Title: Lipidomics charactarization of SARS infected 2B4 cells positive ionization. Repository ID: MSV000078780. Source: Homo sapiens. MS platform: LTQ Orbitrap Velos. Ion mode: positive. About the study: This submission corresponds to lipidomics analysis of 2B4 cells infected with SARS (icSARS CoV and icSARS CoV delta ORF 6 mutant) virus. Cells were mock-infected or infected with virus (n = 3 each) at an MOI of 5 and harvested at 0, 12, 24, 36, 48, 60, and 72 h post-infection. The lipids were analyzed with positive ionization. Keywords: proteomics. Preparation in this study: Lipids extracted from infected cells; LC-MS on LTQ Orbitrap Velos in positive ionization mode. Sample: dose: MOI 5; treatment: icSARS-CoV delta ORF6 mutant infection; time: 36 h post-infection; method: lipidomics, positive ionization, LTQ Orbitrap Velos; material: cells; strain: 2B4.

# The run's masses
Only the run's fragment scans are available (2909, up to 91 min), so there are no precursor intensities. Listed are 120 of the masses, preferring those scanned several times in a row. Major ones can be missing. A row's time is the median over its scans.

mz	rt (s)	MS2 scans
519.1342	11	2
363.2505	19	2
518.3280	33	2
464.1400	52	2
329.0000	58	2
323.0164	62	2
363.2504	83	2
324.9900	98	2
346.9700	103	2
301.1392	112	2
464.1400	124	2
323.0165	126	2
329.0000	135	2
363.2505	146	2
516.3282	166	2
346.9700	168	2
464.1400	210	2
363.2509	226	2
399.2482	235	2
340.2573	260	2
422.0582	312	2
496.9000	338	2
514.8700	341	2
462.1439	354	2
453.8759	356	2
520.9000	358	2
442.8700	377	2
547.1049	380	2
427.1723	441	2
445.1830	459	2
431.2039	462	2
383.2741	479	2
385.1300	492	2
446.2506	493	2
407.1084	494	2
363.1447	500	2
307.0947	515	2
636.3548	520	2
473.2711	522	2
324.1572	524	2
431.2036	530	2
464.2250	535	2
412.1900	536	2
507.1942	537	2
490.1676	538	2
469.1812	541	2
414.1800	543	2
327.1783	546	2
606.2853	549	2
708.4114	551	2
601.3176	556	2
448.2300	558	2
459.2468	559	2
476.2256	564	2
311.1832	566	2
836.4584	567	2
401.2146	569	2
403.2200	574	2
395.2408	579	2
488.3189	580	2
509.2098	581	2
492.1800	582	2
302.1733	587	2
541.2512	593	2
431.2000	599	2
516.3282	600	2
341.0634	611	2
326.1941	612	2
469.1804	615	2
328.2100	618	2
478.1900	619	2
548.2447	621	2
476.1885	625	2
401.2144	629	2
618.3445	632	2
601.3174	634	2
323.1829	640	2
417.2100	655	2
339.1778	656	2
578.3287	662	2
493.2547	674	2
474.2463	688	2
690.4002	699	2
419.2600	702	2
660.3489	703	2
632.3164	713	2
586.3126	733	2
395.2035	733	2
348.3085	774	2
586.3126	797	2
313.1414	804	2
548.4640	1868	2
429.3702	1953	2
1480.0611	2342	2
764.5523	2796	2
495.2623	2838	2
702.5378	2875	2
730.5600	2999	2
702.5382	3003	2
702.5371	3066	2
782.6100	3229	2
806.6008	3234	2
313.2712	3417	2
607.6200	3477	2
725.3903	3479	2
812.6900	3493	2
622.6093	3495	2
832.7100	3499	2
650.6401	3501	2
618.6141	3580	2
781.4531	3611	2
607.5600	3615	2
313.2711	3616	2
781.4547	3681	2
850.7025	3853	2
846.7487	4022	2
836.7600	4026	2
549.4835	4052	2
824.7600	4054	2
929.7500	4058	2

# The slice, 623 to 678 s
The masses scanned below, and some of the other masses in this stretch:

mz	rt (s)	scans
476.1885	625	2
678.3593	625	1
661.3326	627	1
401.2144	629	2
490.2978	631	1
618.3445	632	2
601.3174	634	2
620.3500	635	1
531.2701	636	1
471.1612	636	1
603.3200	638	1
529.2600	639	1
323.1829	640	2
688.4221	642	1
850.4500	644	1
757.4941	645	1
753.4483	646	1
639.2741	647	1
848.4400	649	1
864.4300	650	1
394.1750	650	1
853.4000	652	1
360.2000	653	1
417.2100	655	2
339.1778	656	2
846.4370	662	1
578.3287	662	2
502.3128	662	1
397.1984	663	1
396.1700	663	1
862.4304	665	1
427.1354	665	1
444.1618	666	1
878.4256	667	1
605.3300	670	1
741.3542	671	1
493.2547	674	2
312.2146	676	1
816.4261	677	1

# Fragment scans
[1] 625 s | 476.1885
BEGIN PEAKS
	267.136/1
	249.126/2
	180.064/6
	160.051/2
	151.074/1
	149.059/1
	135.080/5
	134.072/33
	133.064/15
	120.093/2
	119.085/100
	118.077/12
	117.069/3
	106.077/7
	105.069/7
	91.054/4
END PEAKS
Best ion formula, uncertain: C24H30NO9+. A better scan would help confirm this. Confidence 0.77.
Assigned peaks: 180.064 C9H10NO3+ | 135.080 C9H11O+ | 133.064 C9H9O+ | 119.085 C9H11+ | 105.069 C8H9+ | 91.054 C7H7+

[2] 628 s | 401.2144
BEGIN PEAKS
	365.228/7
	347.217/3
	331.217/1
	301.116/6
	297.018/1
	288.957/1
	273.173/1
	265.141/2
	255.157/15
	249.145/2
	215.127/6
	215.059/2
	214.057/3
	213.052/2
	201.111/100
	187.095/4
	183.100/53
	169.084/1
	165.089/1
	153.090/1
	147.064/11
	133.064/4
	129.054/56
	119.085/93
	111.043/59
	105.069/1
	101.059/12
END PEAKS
The ion is C20H33O8+. A better scan would help confirm this. Confidence 0.95.
Assigned peaks: 255.157 C14H23O4+ | 215.127 C11H19O4+ | 201.111 C10H17O4+ | 183.100 C10H15O3+ | 147.064 C6H11O4+ | 129.054 C6H9O3+ | 119.085 C9H11+ | 111.043 C6H7O2+ | 101.059 C5H9O2+

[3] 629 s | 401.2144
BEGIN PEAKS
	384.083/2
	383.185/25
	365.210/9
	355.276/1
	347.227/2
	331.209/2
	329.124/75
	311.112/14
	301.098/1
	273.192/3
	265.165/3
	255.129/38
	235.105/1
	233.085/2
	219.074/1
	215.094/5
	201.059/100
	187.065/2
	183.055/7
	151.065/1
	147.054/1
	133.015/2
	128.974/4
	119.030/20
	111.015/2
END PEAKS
Tentatively (AA-BD)2 cylic, O=C1CCCCC(=O)OCCCCOC(=O)CCCCC(=O)OCCCCO1 (C20H32O8, [M+H]+). A better scan would help confirm this. Confidence 0.68.
Assigned peaks: 329.124 C15H21O8+ (C5H12 lost) | 201.059 C5H13O8+
Candidates for C20H32O8 [M+H]+, with the chance of each: (AA-BD)2 cylic, O=C1CCCCC(=O)OCCCCOC(=O)CCCCC(=O)OCCCCO1 (0.68) | other (0.32)

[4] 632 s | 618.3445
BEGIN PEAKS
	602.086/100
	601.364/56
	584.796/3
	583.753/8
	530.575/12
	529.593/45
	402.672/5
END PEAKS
The ion is C30H52NO12+. A better scan would help confirm this. Much of the strong signal is not assigned to this ion.

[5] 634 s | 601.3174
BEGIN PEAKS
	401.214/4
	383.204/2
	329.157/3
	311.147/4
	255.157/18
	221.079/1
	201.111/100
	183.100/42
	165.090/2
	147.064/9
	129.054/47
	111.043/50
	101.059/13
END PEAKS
[M+H]+ of C30H48O12; probably (AA-BD)3 cyclic, O=C1CCCCC(=O)OCCCCOC(=O)CCCCC(=O)OCCCCOC(=O)CCCCC(=O)OCCCCO1 or a near isomer. Confidence 0.77. Class: Carboxylic acids and derivatives.
Assigned peaks: 401.214 C20H33O8+ | 255.157 C14H23O4+ | 201.111 C10H17O4+ | 183.100 C10H15O3+ | 147.064 C6H11O4+ | 129.054 C6H9O3+ | 111.043 C6H7O2+ | 101.059 C5H9O2+
Candidates for C30H48O12 [M+H]+, with the chance of each: (AA-BD)3 cyclic, O=C1CCCCC(=O)OCCCCOC(=O)CCCCC(=O)OCCCCOC(=O)CCCCC(=O)OCCCCO1 (0.40) | other (0.60)

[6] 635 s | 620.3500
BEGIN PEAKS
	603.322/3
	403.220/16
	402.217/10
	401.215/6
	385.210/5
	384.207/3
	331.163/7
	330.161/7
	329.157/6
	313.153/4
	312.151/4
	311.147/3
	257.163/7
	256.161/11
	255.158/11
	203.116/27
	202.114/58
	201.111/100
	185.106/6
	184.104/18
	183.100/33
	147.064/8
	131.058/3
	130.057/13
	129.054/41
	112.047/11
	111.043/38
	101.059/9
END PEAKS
Tentatively (AA-BD)3 cyclic, O=C1CCCCC(=O)OCCCCOC(=O)CCCCC(=O)OCCCCOC(=O)CCCCC(=O)OCCCCO1 (C30H48O12, [M+NH4]+). The selected precursor is its M+2 isotope peak. Confidence 0.66.

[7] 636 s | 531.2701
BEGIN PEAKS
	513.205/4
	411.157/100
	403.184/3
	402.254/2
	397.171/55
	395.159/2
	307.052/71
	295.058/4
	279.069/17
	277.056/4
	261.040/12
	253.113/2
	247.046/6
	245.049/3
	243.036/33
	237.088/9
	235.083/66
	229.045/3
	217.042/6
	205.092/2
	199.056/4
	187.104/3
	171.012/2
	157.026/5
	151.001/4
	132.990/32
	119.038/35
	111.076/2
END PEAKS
Best ion formula, uncertain: C33H39O6+. This ion alone may not settle the call. Much of the strong signal is not assigned to this ion.

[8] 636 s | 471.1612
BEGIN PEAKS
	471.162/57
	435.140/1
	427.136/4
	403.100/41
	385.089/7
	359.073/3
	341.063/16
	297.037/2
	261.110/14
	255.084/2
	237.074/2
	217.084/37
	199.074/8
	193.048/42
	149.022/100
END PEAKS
Best ion formula, uncertain: C25H27O9+. This ion alone may not settle the call. Confidence 0.77.
Assigned peaks: 471.162 precursor | 403.100 C20H19O9+ (C5H8 lost) | 385.089 C20H17O8+ (C5H10O lost) | 341.063 C18H13O7+ | 261.110 C15H17O4+ | 217.084 C13H13O3+ | 199.074 C13H11O2+ | 193.048 C10H9O4+ | 149.022 C8H5O3+

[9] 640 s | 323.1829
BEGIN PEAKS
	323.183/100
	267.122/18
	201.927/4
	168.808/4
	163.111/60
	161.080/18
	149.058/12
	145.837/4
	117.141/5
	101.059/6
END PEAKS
Best ion formula, uncertain: C18H27O5+. Confidence 0.81.
Assigned peaks: 323.183 precursor | 267.122 C14H19O5+ (C4H8 lost) | 163.111 C11H15O+ | 161.080 C7H13O4+ | 149.058 C9H9O2+ | 101.059 C5H9O2+

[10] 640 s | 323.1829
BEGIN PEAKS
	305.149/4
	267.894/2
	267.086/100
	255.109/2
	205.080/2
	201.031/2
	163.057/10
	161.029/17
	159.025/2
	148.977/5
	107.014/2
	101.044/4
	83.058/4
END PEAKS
Best ion formula, uncertain: C18H27O5+. A better scan would help confirm this. Much of the strong signal is not assigned to this ion.

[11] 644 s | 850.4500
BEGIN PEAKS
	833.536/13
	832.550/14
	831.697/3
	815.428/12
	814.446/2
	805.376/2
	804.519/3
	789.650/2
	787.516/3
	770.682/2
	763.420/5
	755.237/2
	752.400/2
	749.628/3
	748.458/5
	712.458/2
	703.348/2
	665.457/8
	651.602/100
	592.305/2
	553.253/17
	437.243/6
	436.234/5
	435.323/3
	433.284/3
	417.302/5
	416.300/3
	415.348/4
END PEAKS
Best ion formula, uncertain: C42H69NNaO15+. A better scan would help confirm this. Much of the strong signal is not assigned to this ion.

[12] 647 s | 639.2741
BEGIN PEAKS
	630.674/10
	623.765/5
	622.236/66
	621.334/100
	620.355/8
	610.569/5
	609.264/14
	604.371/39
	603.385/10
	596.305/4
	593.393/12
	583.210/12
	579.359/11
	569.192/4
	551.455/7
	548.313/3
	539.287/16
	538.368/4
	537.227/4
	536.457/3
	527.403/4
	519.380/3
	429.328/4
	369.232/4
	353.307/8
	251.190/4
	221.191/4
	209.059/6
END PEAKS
Mass differences fit CH2O to 609.264, C4H8 to 583.210. Formula: undetermined. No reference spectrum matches.

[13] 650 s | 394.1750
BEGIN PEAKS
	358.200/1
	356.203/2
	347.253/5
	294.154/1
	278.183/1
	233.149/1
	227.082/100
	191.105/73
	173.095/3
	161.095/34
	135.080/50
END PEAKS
Bisphenol A (3-chloro-2-hydroxypropyl) glycidyl ether, C21H25ClO4, [M+NH4]+, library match (level 2). SMILES c1cc(OCC(O)CCl)ccc1C(C)(C)c1ccc(OCC2CO2)cc1.
Assigned peaks: 227.082 C12H16ClO2+ from *C(C)(C)c1ccc(OCC(O)CCl)cc1 | 191.105 C12H15O2+ from *C(C)(C)c1ccc(OCC2CO2)cc1 | 173.095 C12H13O+ | 161.095 C11H13O+ | 135.080 C9H11O+

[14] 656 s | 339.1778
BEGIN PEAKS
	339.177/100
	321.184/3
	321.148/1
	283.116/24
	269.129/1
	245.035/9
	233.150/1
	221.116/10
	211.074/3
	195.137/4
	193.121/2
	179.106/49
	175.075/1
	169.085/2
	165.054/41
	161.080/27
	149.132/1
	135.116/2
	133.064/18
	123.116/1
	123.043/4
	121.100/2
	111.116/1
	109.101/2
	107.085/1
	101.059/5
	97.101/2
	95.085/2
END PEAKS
Mass differences fit C4H8 to 283.116. Formula candidates: C18H27O6+, score 0.27. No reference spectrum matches.

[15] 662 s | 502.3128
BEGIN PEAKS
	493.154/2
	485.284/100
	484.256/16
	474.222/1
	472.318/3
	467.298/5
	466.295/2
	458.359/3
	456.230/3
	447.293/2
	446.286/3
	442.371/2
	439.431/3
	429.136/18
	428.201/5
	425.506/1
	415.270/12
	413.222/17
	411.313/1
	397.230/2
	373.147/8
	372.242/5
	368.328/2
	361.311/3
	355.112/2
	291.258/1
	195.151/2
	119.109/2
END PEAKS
Mass differences fit NH3 to 485.284. Formula: undetermined. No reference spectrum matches.

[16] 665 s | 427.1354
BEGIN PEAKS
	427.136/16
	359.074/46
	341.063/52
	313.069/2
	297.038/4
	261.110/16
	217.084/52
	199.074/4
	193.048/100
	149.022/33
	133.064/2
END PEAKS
Likely formula C23H22O8 ([M+H]+, ion C23H23O8+). Confidence 0.80.
Assigned peaks: 427.136 precursor | 359.074 C18H15O8+ (C5H8 lost) | 341.063 C18H13O7+ (C5H10O lost) | 261.110 C15H17O4+ | 217.084 C13H13O3+ | 193.048 C10H9O4+ | 149.022 C8H5O3+

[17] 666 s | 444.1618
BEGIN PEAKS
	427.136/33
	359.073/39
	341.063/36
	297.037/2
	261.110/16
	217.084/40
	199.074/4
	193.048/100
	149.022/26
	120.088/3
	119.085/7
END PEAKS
Appears at about the same time as scan 16, and together they fit one molecule, C23H22O8, as [M+H]+ there and [M+NH4]+ here. So this ion is probably C23H26NO8+.
Assigned peaks: 427.136 C23H23O8+ (NH3 lost) | 359.073 C18H15O8+ (C5H11N lost) | 341.063 C18H13O7+ | 261.110 C15H17O4+ | 217.084 C13H13O3+ | 199.074 C13H11O2+ | 193.048 C10H9O4+ | 149.022 C8H5O3+ | 119.085 C9H11+
Candidates for C23H22O8 [M+NH4]+, with the chance of each: O=C1OCCCCCOC(=O)c2ccc(cc2)C(=O)OCCOC(=O)c2ccc1cc2 (in silico) (0.10) | CC1(C)COC(=O)c2ccc(cc2)C(=O)OCCOC(=O)c2ccc(cc2)C(=O)OC1 (in silico) (0.07) | other (0.83)

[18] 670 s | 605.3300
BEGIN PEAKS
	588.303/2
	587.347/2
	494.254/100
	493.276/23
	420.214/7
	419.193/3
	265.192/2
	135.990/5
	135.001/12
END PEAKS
Best ion formula, uncertain: C36H46NO7+. Confidence 0.84. Class: Benzene and substituted derivatives. The selected precursor is its M+1 isotope peak.

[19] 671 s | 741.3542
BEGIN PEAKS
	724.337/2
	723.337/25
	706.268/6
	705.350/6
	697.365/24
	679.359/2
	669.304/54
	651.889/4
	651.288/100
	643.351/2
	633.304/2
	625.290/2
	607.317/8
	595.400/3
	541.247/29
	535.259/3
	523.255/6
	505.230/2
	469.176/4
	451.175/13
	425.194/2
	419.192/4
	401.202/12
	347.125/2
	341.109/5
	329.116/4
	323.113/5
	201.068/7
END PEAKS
Mass differences fit H2O to 723.337, CO2 to 697.365. Formula candidates: C33H57O18+, score 0.23. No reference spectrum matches.

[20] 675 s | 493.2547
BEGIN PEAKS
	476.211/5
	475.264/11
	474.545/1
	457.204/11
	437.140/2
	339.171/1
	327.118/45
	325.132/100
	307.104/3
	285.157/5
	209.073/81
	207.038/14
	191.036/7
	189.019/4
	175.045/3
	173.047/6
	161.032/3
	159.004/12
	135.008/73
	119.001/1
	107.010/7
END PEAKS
The ion is C30H37O6+. A better scan would help confirm this. Much of the strong signal is not assigned to this ion.

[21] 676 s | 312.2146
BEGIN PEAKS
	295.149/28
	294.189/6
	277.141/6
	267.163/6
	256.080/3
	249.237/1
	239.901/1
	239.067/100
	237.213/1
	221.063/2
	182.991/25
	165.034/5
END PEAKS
The ion is C17H30NO4+. A better scan would help confirm this. Much of the strong signal is not assigned to this ion.

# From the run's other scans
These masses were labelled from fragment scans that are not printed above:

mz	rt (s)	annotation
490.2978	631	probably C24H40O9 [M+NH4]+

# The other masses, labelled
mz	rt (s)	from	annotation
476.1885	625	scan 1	tentatively C24H30NO9+
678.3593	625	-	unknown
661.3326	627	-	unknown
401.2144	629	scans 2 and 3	tentatively (AA-BD)2 cylic, C20H32O8 [M+H]+, usually a lab contaminant
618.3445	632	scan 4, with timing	probably [M+NH4]+ of the molecule that gives 601.3174 (likely (AA-BD)3 cyclic or an isomer), usually a lab contaminant
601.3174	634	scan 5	likely (AA-BD)3 cyclic or an isomer, C30H48O12 [M+H]+, usually a lab contaminant
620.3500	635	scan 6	perhaps an isotope peak of C30H52NO12+
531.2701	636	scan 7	tentatively C33H39O6+ (the spectrum may be mixed)
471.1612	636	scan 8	tentatively C25H27O9+
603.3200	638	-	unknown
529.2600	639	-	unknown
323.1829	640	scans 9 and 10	tentatively C18H27O5+
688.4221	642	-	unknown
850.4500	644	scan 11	tentatively C42H69NNaO15+ (the spectrum may be mixed)
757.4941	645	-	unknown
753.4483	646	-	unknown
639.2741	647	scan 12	unknown
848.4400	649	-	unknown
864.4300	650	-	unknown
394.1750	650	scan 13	putatively Bisphenol A (3-chloro-2-hydroxypropyl) glycidyl ether, C21H25ClO4 [M+NH4]+, usually a lab contaminant
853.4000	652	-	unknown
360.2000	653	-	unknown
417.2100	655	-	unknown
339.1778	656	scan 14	unknown
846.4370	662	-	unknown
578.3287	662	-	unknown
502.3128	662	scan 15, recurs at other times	unknown (perhaps background, or a peak's tail)
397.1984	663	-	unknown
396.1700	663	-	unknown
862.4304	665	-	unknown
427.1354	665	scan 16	probably C23H22O8 [M+H]+
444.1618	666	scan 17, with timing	probably [M+NH4]+ of the molecule that gives 427.1354 (C23H22O8)
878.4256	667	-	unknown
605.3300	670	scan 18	perhaps an isotope peak of C36H46NO7+
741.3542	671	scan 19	unknown
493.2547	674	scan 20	probably C30H37O6+ (the spectrum may be mixed)
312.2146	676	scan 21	probably C17H30NO4+ (the spectrum may be mixed)
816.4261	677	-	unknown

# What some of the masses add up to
- At 634 s, 2 masses probably come from one molecule, likely (AA-BD)3 cyclic or an isomer (C30H48O12), usually a lab contaminant: 601.3174 [M+H]+ and 618.3445 [M+NH4]+.
- At 665 s, 2 masses probably come from one molecule, C23H22O8: 427.1354 [M+H]+ and 444.1618 [M+NH4]+.